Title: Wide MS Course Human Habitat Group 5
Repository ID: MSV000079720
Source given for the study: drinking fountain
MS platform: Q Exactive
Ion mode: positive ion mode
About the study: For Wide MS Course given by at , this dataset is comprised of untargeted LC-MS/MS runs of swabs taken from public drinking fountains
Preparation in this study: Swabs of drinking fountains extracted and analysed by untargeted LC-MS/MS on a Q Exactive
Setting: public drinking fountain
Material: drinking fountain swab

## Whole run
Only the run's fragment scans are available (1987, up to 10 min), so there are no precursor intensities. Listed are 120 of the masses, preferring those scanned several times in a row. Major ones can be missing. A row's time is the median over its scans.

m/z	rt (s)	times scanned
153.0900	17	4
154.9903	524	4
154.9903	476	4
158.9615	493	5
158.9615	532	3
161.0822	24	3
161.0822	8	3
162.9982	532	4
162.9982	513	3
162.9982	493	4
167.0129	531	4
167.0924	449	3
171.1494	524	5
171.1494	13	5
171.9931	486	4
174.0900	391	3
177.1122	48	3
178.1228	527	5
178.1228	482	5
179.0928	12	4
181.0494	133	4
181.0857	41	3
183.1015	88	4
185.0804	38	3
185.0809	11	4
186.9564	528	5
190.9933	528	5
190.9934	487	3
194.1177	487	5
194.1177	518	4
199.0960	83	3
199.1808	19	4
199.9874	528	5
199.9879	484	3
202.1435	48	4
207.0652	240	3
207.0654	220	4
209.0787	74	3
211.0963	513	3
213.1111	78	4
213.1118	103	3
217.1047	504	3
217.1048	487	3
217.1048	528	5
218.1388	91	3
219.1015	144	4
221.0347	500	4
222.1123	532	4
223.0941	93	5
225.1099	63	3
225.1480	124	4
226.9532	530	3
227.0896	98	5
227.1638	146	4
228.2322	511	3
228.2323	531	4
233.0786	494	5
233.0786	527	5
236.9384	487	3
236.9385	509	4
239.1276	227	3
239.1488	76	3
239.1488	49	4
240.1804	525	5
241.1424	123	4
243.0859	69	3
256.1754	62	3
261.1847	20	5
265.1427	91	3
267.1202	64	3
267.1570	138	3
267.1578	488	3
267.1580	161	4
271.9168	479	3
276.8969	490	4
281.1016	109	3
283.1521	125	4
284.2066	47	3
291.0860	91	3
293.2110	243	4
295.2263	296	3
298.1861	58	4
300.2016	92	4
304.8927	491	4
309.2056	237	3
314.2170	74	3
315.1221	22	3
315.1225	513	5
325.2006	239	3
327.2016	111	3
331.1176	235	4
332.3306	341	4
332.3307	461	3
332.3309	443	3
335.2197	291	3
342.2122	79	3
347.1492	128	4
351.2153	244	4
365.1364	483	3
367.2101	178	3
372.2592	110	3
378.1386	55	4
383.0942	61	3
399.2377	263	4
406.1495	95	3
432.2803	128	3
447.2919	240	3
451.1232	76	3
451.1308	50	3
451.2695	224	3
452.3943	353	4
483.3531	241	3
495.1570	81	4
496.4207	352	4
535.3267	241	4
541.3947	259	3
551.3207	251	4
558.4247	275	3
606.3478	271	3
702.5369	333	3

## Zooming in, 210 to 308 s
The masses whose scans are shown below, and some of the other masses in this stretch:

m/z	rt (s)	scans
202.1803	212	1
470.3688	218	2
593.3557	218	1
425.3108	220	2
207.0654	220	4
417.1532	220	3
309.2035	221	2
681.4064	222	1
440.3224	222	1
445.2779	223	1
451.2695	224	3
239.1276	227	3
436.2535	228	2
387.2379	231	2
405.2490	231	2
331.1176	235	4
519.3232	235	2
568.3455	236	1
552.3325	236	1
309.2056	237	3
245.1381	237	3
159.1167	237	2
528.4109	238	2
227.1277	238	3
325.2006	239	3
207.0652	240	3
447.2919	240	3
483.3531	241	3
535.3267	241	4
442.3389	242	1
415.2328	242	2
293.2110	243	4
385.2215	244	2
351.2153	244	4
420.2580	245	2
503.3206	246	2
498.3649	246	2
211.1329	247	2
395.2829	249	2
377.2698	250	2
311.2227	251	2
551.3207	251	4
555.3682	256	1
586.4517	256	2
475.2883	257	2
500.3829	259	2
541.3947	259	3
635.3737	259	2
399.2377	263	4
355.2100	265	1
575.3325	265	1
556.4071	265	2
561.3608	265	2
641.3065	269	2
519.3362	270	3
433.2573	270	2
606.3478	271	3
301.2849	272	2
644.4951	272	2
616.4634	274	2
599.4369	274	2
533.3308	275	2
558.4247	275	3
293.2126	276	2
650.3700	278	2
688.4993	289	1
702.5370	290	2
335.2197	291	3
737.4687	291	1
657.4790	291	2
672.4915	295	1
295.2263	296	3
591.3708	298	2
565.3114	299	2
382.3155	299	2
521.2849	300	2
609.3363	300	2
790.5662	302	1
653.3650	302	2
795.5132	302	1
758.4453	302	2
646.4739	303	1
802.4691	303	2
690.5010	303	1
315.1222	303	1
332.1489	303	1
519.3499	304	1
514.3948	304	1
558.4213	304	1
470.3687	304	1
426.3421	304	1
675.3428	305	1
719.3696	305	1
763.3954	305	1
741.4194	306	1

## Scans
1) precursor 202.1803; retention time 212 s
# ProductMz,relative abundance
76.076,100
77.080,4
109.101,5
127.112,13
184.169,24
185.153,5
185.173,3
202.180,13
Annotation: Likely formula C11H23NO2 ([M+H]+, ion C11H24NO2+). Confidence 0.99. Likely class: Fatty Acyls.
Chance of each structure for C11H23NO2 [M+H]+:
N-(2-hydroxypropyl)octanamide, CCCCCCCC(=O)NCC(C)O: 34%
other: 66%
Peak formulas, by exact mass:
202.180 C11H24NO2+ (precursor)
185.153 C11H21O2+ loss of NH3
184.169 C11H22NO+ loss of H2O
127.112 C8H15O+ loss of C3H9NO
109.101 C8H13+
76.076 C3H10NO+

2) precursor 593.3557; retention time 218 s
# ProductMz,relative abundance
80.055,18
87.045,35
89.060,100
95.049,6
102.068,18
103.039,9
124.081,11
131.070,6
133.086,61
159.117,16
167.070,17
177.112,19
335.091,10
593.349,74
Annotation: Low-mass fragments fit 159.117 C12H15+, 131.070 C6H11O3+, 103.039 C4H7O3+, 95.049 C6H7O+, 89.060 C4H9O2+, 87.045 C4H7O2+.

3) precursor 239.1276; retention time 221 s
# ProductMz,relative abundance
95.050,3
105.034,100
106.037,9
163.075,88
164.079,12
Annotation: Likely formula C13H18O4 ([M+H]+, ion C13H19O4+). Confidence 0.97. Likely class: Benzene and substituted derivatives.
Peak formulas, by exact mass:
163.075 C10H11O2+ loss of C3H8O2
105.034 C7H5O+

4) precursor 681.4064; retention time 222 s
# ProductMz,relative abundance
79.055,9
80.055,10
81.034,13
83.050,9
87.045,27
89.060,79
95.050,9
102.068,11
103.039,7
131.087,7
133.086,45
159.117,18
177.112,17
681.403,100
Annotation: Tentative composition C31H62NaO14+. This ion alone may not settle the call. Confidence 0.65.
Peak formulas, by exact mass:
681.403 C31H62NaO14+ (precursor)
177.112 C8H17O4+
159.117 C12H15+
103.039 C4H7O3+
95.050 C6H7O+
89.060 C4H9O2+
87.045 C4H7O2+
83.050 C5H7O+
81.034 C5H5O+
79.055 C6H7+

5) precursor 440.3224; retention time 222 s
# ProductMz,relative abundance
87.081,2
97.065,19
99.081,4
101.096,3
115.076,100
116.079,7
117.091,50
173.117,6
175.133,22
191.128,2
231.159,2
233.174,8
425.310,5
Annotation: Likely formula C21H42O8 ([M+NH4]+, ion C21H46NO8+). Confidence 0.98.
Chance of each structure for C21H42O8 [M+NH4]+:
CC(O)COC(C)COC(C)COC(C)COC(C)COC(C)COCC1CO1 (in silico): 13%
other: 87%
Peak formulas, by exact mass:
233.174 C12H25O4+
175.133 C9H19O3+
173.117 C9H17O3+
117.091 C6H13O2+
115.076 C6H11O2+
97.065 C6H9O+

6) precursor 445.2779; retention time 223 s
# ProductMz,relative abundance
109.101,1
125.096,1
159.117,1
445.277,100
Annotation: Elutes with scan 5, and together they fit one molecule, C21H42O8, as [M+NH4]+ there and [M+Na]+ here. That would make the ion C21H42NaO8+.
Peak formulas, by exact mass:
445.277 C21H42NaO8+ (precursor)
159.117 C12H15+
125.096 C8H13O+
109.101 C8H13+

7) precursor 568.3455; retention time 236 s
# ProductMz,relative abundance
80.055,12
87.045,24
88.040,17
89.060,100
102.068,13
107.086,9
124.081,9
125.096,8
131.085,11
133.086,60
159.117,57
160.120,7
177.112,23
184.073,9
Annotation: Low-mass fragments fit 159.117 C12H15+, 131.085 C10H11+, 125.096 C8H13O+, 107.086 C8H11+, 89.060 C4H9O2+, 88.040 C3H6NO2+, 87.045 C4H7O2+. Candidate ion formulas, none certain: C30H50NO9+, score 0.10.

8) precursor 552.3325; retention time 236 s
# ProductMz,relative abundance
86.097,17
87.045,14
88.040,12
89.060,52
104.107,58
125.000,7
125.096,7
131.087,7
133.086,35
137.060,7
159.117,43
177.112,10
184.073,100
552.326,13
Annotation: Low-mass fragments fit 159.117 C12H15+, 125.096 C8H13O+, 104.107 C5H14NO+, 89.060 C4H9O2+, 88.040 C3H6NO2+, 87.045 C4H7O2+, 86.097 C5H12N+.

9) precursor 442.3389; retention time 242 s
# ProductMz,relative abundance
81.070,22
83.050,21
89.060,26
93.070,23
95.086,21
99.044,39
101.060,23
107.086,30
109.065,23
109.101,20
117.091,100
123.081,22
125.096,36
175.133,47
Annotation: [M+NH4]+ of C21H44O8; probably PPG (7), CC(O)COC(C)COC(C)COC(C)COC(C)COC(C)COC(C)CO or a near isomer. Confidence 0.77. Likely class: Organooxygen compounds.
Chance of each structure for C21H44O8 [M+NH4]+:
PPG (7), CC(O)COC(C)COC(C)COC(C)COC(C)COC(C)COC(C)CO: 42%
OCCCOCCCOCCCOCCCOCCCOCCCOCCCO: 10%
CC(O)COCC(C)OCC(C)OCC(C)OCC(C)OCC(C)OCC(C)O: 7%
other: 41%
Peak formulas, by exact mass:
175.133 C9H19O3+
125.096 C8H13O+
123.081 C8H11O+
117.091 C6H13O2+
109.101 C8H13+
109.065 C7H9O+
107.086 C8H11+
101.060 C5H9O2+
99.044 C5H7O2+
95.086 C7H11+
93.070 C7H9+
89.060 C4H9O2+
81.070 C6H9+

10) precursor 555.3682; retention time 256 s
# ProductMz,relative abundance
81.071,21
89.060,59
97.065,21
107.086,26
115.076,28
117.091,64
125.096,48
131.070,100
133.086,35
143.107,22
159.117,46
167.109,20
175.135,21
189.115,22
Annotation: Low-mass fragments fit 159.117 C12H15+, 143.107 C8H15O2+, 131.070 C6H11O3+, 125.096 C8H13O+, 117.091 C6H13O2+, 115.076 C6H11O2+, 107.086 C8H11+, 97.065 C6H9O+, 89.060 C4H9O2+, 81.071 C6H9+.

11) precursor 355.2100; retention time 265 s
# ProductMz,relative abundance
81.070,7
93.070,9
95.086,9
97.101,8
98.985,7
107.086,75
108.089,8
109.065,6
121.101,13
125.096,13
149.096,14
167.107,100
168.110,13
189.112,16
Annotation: Likely formula C19H30O6 ([M+H]+, ion C19H31O6+). Confidence 0.86.
Peak formulas, by exact mass:
189.112 C9H17O4+
167.107 C10H15O2+
149.096 C10H13O+
125.096 C8H13O+
121.101 C9H13+
109.065 C7H9O+
107.086 C8H11+
97.101 C7H13+
95.086 C7H11+
93.070 C7H9+
81.070 C6H9+

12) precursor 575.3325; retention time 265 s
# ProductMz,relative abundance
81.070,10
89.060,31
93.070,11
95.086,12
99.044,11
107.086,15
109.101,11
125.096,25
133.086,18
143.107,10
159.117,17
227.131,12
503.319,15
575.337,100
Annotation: Low-mass fragments fit 159.117 C12H15+, 143.107 C8H15O2+, 125.096 C8H13O+, 109.101 C8H13+, 107.086 C8H11+, 99.044 C5H7O2+, 95.086 C7H11+, 93.070 C7H9+, 89.060 C4H9O2+, 81.070 C6H9+. Candidate ion formulas, none certain: C31H47N2O8+, score 0.41.

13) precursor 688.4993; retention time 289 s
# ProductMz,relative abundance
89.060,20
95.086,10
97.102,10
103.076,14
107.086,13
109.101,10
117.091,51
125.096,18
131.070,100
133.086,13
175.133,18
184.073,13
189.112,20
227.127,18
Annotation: Candidate ion formulas, none certain: C37H70NO10+, score 0.66. If right, neutral C37H66O10, [M+NH4]+. Under C37H70NO10+: assigned product ions: 189.112 C9H17O4+, 175.133 C9H19O3+, 131.070 C6H11O3+, 125.096 C8H13O+, 117.091 C6H13O2+, 109.101 C8H13+, 107.086 C8H11+, 103.076 C5H11O2+, 97.102 C7H13+, 95.086 C7H11+.

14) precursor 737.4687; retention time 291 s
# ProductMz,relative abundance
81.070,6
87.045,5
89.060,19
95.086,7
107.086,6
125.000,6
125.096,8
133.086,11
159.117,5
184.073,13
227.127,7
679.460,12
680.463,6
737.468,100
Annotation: Low-mass fragments fit 159.117 C12H15+, 125.096 C8H13O+, 107.086 C8H11+, 95.086 C7H11+, 89.060 C4H9O2+, 87.045 C4H7O2+, 81.070 C6H9+.

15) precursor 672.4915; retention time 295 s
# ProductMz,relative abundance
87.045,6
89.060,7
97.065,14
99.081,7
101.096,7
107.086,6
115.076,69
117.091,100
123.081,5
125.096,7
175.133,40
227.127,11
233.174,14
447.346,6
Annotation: Likely formula C33H66O12 ([M+NH4]+, ion C33H70NO12+). Confidence 0.82.
Chance of each structure for C33H66O12 [M+NH4]+:
CC(O)COC(C)COC(C)COC(C)COC(C)COC(C)COC(C)COC(C)COC(C)COC(C)COCC1CO1 (in silico): 13%
other: 87%
Peak formulas, by exact mass:
233.174 C12H25O4+
227.127 C12H19O4+
175.133 C9H19O3+
125.096 C8H13O+
123.081 C8H11O+
117.091 C6H13O2+
115.076 C6H11O2+
107.086 C8H11+
101.096 C6H13O+
99.081 C6H11O+
97.065 C6H9O+
89.060 C4H9O2+
87.045 C4H7O2+

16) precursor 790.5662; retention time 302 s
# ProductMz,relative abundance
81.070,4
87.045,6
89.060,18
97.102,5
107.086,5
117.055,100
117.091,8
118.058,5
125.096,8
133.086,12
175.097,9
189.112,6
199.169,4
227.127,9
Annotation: Low-mass fragments fit 125.096 C8H13O+, 117.091 C6H13O2+, 117.055 C5H9O3+, 89.060 C4H9O2+, 87.045 C4H7O2+.

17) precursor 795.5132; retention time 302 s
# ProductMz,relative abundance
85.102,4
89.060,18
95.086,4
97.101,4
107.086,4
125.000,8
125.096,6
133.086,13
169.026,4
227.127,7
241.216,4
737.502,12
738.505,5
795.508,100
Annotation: Low-mass fragments fit 125.096 C8H13O+, 107.086 C8H11+, 97.101 C7H13+, 95.086 C7H11+, 89.060 C4H9O2+, 85.102 C6H13+.

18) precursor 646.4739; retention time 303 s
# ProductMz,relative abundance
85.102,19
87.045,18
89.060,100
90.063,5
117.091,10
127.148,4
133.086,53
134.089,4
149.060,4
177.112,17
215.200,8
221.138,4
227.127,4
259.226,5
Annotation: [M+NH4]+ of C31H64O12; a weak lead is CCCCCCCCCOCCOCCOCCOCCOCCOCCOCCOCCOCCOCCOCCO or something close to it. Confidence 0.51.
Chance of each structure for C31H64O12 [M+NH4]+:
CCCCCCCCCOCCOCCOCCOCCOCCOCCOCCOCCOCCOCCOCCO: 36%
other: 64%
Peak formulas, by exact mass:
259.226 C15H31O3+
227.127 C12H19O4+
215.200 C13H27O2+
177.112 C8H17O4+
149.060 C9H9O2+
117.091 C6H13O2+
89.060 C4H9O2+
87.045 C4H7O2+
85.102 C6H13+

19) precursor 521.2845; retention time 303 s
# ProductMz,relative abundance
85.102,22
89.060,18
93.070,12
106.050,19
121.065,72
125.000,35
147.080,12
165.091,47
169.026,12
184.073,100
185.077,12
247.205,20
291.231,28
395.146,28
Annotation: Low-mass fragments fit 121.065 C8H9O+, 106.050 C3H8NO3+, 93.070 C7H9+, 89.060 C4H9O2+, 85.102 C6H13+.

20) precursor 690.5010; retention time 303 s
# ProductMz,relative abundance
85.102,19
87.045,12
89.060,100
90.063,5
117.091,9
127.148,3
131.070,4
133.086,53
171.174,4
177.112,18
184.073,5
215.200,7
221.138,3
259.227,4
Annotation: Tentatively CCCCCCCCCOCCOCCOCCOCCOCCOCCOCCOCCOCCOCCOCCOCCO (C33H68O13, [M+NH4]+). Confidence 0.50. Likely class: Organooxygen compounds.
Chance of each structure for C33H68O13 [M+NH4]+:
CCCCCCCCCOCCOCCOCCOCCOCCOCCOCCOCCOCCOCCOCCOCCO: 50%
other: 50%
Peak formulas, by exact mass:
259.227 C15H31O3+
215.200 C13H27O2+
177.112 C8H17O4+
117.091 C6H13O2+
89.060 C4H9O2+
87.045 C4H7O2+
85.102 C6H13+

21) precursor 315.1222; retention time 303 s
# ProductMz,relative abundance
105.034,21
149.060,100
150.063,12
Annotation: [M+H]+ of C18H18O5; probably Diethylene glycol dibenzoate, O=C(OCCOCCOC(=O)c1ccccc1)c1ccccc1 or a near isomer. Confidence 0.89.
Chance of each structure for C18H18O5 [M+H]+:
Diethylene glycol dibenzoate, O=C(OCCOCCOC(=O)c1ccccc1)c1ccccc1: 42%
other: 58%
Peak formulas, by exact mass:
149.060 C9H9O2+
105.034 C7H5O+

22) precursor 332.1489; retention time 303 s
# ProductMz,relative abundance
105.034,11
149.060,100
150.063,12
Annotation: Elutes with scan 21, and together they fit one molecule, C18H18O5, as [M+H]+ there and [M+NH4]+ here. Likely Diethylene glycol dibenzoate, O=C(OCCOCCOC(=O)c1ccccc1)c1ccccc1 (C18H18O5, [M+NH4]+). Confidence 0.86. Likely class: Benzene and substituted derivatives.
Chance of each structure for C18H18O5 [M+NH4]+:
Diethylene glycol dibenzoate, O=C(OCCOCCOC(=O)c1ccccc1)c1ccccc1: 86%
other: 14%
Peak formulas, by exact mass:
149.060 C9H9O2+ (*CCOC(=O)c1ccccc1)
105.034 C7H5O+ benzoyl

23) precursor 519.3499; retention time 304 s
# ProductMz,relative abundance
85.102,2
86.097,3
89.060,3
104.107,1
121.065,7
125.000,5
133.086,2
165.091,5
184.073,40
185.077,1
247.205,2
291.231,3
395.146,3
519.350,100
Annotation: Low-mass fragments fit 121.065 C8H9O+, 89.060 C4H9O2+, 86.097 C5H12N+, 85.102 C6H13+.

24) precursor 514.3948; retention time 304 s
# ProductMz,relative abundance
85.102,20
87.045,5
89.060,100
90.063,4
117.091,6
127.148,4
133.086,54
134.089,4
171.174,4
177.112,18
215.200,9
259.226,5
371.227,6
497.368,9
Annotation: Tentatively CCCCCCCCCOCCOCCOCCOCCOCCOCCOCCOCCO (C25H52O9, [M+NH4]+). Confidence 0.65. Likely class: Organooxygen compounds.
Chance of each structure for C25H52O9 [M+NH4]+:
CCCCCCCCCOCCOCCOCCOCCOCCOCCOCCOCCO: 65%
other: 35%
Peak formulas, by exact mass:
497.368 C25H53O9+ loss of NH3
371.227 C16H35O9+
259.226 C15H31O3+
215.200 C13H27O2+
177.112 C8H17O4+
117.091 C6H13O2+
89.060 C4H9O2+
87.045 C4H7O2+
85.102 C6H13+

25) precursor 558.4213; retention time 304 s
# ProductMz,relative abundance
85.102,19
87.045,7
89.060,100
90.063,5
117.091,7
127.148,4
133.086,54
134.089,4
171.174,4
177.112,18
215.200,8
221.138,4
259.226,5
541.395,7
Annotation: Tentatively CCCCCCCCCOCCOCCOCCOCCOCCOCCOCCOCCOCCO (C27H56O10, [M+NH4]+). Confidence 0.69. Likely class: Organooxygen compounds.
Chance of each structure for C27H56O10 [M+NH4]+:
CCCCCCCCCOCCOCCOCCOCCOCCOCCOCCOCCOCCO: 69%
other: 31%
Peak formulas, by exact mass:
541.395 C27H57O10+ loss of NH3
259.226 C15H31O3+
215.200 C13H27O2+
177.112 C8H17O4+
171.174 C11H23O+
117.091 C6H13O2+
89.060 C4H9O2+
87.045 C4H7O2+
85.102 C6H13+

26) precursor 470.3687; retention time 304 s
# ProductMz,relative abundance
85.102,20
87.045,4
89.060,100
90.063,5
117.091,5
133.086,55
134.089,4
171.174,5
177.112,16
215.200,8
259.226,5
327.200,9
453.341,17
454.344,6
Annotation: Tentatively CCCCCCCCCOCCOCCOCCOCCOCCOCCOCCO (C23H48O8, [M+NH4]+). Confidence 0.62.
Chance of each structure for C23H48O8 [M+NH4]+:
CCCCCCCCCOCCOCCOCCOCCOCCOCCOCCO: 62%
other: 38%
Peak formulas, by exact mass:
453.341 C23H49O8+ loss of NH3
327.200 C14H31O8+
215.200 C13H27O2+
177.112 C8H17O4+
171.174 C11H23O+
117.091 C6H13O2+
89.060 C4H9O2+
87.045 C4H7O2+
85.102 C6H13+

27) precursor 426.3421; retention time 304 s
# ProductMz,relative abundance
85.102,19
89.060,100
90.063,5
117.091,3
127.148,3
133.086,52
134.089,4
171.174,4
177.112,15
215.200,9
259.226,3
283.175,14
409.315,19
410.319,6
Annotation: Tentatively CCCCCCCCCOCCOCCOCCOCCOCCOCCO (C21H44O7, [M+NH4]+). Confidence 0.66. Likely class: Organooxygen compounds.
Chance of each structure for C21H44O7 [M+NH4]+:
CCCCCCCCCOCCOCCOCCOCCOCCOCCO: 66%
other: 34%
Peak formulas, by exact mass:
409.315 C21H45O7+ loss of NH3
283.175 C12H27O7+
215.200 C13H27O2+
177.112 C8H17O4+
171.174 C11H23O+
89.060 C4H9O2+
85.102 C6H13+

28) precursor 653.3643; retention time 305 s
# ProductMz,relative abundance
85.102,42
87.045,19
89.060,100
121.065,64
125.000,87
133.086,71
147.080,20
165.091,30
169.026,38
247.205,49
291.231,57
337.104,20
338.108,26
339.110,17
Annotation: Likely formula C31H57O12P ([M+H]+, ion C31H58O12P+). This scan alone may not settle the call. Confidence 0.74.
Chance of each structure for C31H57O12P [M+H]+:
CCCCCCCCCc1ccc(OCCOCCOCCOCCOCCOCCOCCOCCOP(=O)(O)O)cc1: 25%
CCCCCCCCCc1ccccc1OCCOCCOCCOCCOCCOCCOCCOCCOP(=O)(O)O: 7%
other: 68%
Peak formulas, by exact mass:
338.108 C20H19O3P+•
337.104 C13H22O8P+
291.231 C19H31O2+
247.205 C17H27O+
169.026 C4H10O5P+
165.091 C10H13O2+
147.080 C10H11O+
125.000 C2H6O4P+
121.065 C8H9O+
89.060 C4H9O2+
87.045 C4H7O2+
85.102 C6H13+

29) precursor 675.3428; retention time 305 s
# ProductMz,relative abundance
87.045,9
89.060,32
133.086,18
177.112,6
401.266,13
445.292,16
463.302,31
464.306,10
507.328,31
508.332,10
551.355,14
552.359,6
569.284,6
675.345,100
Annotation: Low-mass fragments fit 89.060 C4H9O2+, 87.045 C4H7O2+.

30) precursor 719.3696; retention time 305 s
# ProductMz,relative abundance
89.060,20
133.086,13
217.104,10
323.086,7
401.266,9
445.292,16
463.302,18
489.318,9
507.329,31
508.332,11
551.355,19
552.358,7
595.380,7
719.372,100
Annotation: Low-mass fragments fit 89.060 C4H9O2+.

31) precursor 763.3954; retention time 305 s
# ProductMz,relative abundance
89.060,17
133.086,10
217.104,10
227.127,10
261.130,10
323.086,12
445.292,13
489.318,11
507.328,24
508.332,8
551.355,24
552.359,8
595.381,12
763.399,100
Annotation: Low-mass fragments fit 89.060 C4H9O2+.

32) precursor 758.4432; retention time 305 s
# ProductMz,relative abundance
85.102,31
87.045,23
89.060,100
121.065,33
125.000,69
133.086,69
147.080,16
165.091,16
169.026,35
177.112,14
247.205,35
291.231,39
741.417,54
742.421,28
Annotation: [M+NH4]+ of C35H65O14P; a weak lead is CCCCCCCCCc1ccc(OCCOCCOCCOCCOCCOCCOCCOCCOCCOCCOP(=O)(O)O)cc1 or something close to it. Confidence 0.51.
Chance of each structure for C35H65O14P [M+NH4]+:
CCCCCCCCCc1ccc(OCCOCCOCCOCCOCCOCCOCCOCCOCCOCCOP(=O)(O)O)cc1: 34%
CCCCCCCCCc1ccccc1OCCOCCOCCOCCOCCOCCOCCOCCOCCOCCOP(=O)(O)O: 15%
other: 51%
Peak formulas, by exact mass:
741.417 C35H66O14P+ loss of NH3
291.231 C19H31O2+
247.205 C17H27O+
177.112 C8H17O4+
169.026 C4H10O5P+
165.091 C10H13O2+
147.080 C10H11O+
125.000 C2H6O4P+
121.065 C8H9O+
89.060 C4H9O2+
87.045 C4H7O2+
85.102 C6H13+

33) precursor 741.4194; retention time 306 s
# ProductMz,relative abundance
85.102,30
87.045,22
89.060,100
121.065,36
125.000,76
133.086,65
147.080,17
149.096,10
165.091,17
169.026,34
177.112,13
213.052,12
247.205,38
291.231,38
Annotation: Comes out with scan 32, and together they fit one molecule, C35H65O14P, as [M+NH4]+ there and [M+H]+ here. The ion is then C35H66O14P+.
Chance of each structure for C35H65O14P [M+H]+:
CCCCCCCCCc1ccc(OCCOCCOCCOCCOCCOCCOCCOCCOCCOCCOP(=O)(O)O)cc1: 47%
CCCCCCCCCc1ccccc1OCCOCCOCCOCCOCCOCCOCCOCCOCCOCCOP(=O)(O)O: 5%
other: 48%
Peak formulas, by exact mass:
291.231 C19H31O2+
247.205 C17H27O+
213.052 C6H14O6P+
177.112 C8H17O4+
169.026 C4H10O5P+
165.091 C10H13O2+
149.096 C10H13O+
147.080 C10H11O+
125.000 C2H6O4P+
121.065 C8H9O+
89.060 C4H9O2+
87.045 C4H7O2+
85.102 C6H13+

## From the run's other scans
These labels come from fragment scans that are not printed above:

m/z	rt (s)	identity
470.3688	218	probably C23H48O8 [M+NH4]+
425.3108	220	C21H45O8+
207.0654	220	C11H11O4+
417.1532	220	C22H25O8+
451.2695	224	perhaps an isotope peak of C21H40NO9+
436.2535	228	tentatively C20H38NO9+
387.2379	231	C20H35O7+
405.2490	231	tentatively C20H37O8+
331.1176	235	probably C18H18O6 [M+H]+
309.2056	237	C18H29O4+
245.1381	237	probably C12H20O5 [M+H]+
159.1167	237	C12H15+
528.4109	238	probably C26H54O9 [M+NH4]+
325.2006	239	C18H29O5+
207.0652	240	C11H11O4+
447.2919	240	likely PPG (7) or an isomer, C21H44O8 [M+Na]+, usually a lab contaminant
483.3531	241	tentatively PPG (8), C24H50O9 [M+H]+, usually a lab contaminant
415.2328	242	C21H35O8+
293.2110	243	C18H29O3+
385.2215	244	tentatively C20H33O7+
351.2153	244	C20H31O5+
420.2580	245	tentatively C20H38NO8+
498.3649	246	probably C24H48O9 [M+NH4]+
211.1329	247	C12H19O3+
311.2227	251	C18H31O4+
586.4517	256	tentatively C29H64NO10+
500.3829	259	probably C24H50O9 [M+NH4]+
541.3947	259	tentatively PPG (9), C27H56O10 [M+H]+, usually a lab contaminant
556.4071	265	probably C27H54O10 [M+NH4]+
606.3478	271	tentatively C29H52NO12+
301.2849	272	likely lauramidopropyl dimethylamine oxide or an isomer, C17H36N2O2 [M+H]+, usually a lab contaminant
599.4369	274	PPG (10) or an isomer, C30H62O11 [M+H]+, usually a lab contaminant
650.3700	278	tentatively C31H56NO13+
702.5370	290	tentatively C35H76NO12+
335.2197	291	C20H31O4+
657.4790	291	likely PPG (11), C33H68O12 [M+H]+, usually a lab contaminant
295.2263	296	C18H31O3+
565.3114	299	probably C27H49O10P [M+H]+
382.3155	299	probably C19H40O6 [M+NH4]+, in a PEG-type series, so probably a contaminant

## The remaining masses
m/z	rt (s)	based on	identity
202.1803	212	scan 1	probably C11H23NO2 [M+H]+
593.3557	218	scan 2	unknown
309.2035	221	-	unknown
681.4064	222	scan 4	tentatively C31H62NaO14+
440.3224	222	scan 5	probably C21H42O8 [M+NH4]+
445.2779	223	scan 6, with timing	probably [M+Na]+ of the molecule that gives 440.3224 (C21H42O8)
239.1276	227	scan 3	probably C13H18O4 [M+H]+
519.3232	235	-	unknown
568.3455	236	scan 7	unknown
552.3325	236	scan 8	unknown
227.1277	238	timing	probably [M+H-H2O]+ of the molecule that gives 245.1381 (C12H20O5)
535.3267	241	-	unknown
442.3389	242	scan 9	likely PPG (7) or an isomer, C21H44O8 [M+NH4]+, usually a lab contaminant
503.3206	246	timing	probably [M+Na]+ of the molecule that gives 498.3649 (C24H48O9)
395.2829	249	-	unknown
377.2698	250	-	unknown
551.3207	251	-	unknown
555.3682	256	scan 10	unknown
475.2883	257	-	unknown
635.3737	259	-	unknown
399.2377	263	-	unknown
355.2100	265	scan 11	probably C19H30O6 [M+H]+
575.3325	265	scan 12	unknown
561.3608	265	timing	probably [M+Na]+ of the molecule that gives 556.4071 (C27H54O10)
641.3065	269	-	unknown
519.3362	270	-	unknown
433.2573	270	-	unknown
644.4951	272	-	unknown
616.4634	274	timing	probably [M+NH4]+ of the molecule that gives 599.4369 (PPG (10) or an isomer), usually a lab contaminant
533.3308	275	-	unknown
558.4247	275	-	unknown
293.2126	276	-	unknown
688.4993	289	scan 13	unknown
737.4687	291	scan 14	unknown
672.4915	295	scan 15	probably C33H66O12 [M+NH4]+
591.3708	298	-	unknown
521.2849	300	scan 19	unknown
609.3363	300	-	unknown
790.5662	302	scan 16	unknown
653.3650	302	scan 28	probably C31H57O12P [M+H]+
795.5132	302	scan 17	unknown
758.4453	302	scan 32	tentatively CCCCCCCCCc1ccc(OCCOCCOCCOCCOCCOCCOCCOCCOCCOCCOP(=O)(O)O)cc1 or an isomer, C35H65O14P [M+NH4]+, usually a lab contaminant
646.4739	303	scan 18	tentatively CCCCCCCCCOCCOCCOCCOCCOCCOCCOCCOCCOCCOCCOCCO or an isomer, C31H64O12 [M+NH4]+, usually a lab contaminant
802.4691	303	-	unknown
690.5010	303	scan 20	tentatively CCCCCCCCCOCCOCCOCCOCCOCCOCCOCCOCCOCCOCCOCCOCCO, C33H68O13 [M+NH4]+, usually a lab contaminant
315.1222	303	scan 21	likely Diethylene glycol dibenzoate or an isomer, C18H18O5 [M+H]+, usually a lab contaminant
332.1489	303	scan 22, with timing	probably [M+NH4]+ of the molecule that gives 315.1222 (likely Diethylene glycol dibenzoate or an isomer), usually a lab contaminant
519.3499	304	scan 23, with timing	probably [M+Na]+ of the molecule that gives 514.3948 (tentatively CCCCCCCCCOCCOCCOCCOCCOCCOCCOCCOCCO), usually a lab contaminant
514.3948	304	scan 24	tentatively CCCCCCCCCOCCOCCOCCOCCOCCOCCOCCOCCO, C25H52O9 [M+NH4]+, usually a lab contaminant
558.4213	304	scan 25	tentatively CCCCCCCCCOCCOCCOCCOCCOCCOCCOCCOCCOCCO, C27H56O10 [M+NH4]+, usually a lab contaminant
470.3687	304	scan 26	tentatively CCCCCCCCCOCCOCCOCCOCCOCCOCCOCCO, C23H48O8 [M+NH4]+, usually a lab contaminant
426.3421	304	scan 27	tentatively CCCCCCCCCOCCOCCOCCOCCOCCOCCO, C21H44O7 [M+NH4]+, usually a lab contaminant
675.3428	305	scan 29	unknown
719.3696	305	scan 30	unknown
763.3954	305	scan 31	unknown
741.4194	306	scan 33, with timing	probably [M+H]+ of the molecule that gives 758.4453 (C35H65O14P), usually a lab contaminant

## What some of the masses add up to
- At 222 s, 2 masses probably come from one molecule, C21H42O8: 440.3224 [M+NH4]+ and 445.2779 [M+Na]+.
- At 237 s, 2 masses probably come from one molecule, C12H20O5: 245.1381 [M+H]+ and 227.1277 [M+H-H2O]+.
- At 246 s, 2 masses probably come from one molecule, C24H48O9: 498.3649 [M+NH4]+ and 503.3206 [M+Na]+.
- At 265 s, 2 masses probably come from one molecule, C27H54O10: 556.4071 [M+NH4]+ and 561.3608 [M+Na]+.
- At 274 s, 2 masses probably come from one molecule, PPG (10) or an isomer (C30H62O11), usually a lab contaminant: 599.4369 [M+H]+ and 616.4634 [M+NH4]+.
- At 302 s, 2 masses probably come from one molecule, tentatively CCCCCCCCCc1ccc(OCCOCCOCCOCCOCCOCCOCCOCCOCCOCCOP(=O)(O)O)cc1 or an isomer (C35H65O14P), usually a lab contaminant: 758.4453 [M+NH4]+ and 741.4194 [M+H]+.
- At 303 s, 2 masses probably come from one molecule, likely Diethylene glycol dibenzoate or an isomer (C18H18O5), usually a lab contaminant: 315.1222 [M+H]+ and 332.1489 [M+NH4]+.
- At 304 s, 2 masses probably come from one molecule, tentatively CCCCCCCCCOCCOCCOCCOCCOCCOCCOCCOCCO (C25H52O9), usually a lab contaminant: 514.3948 [M+NH4]+ and 519.3499 [M+Na]+.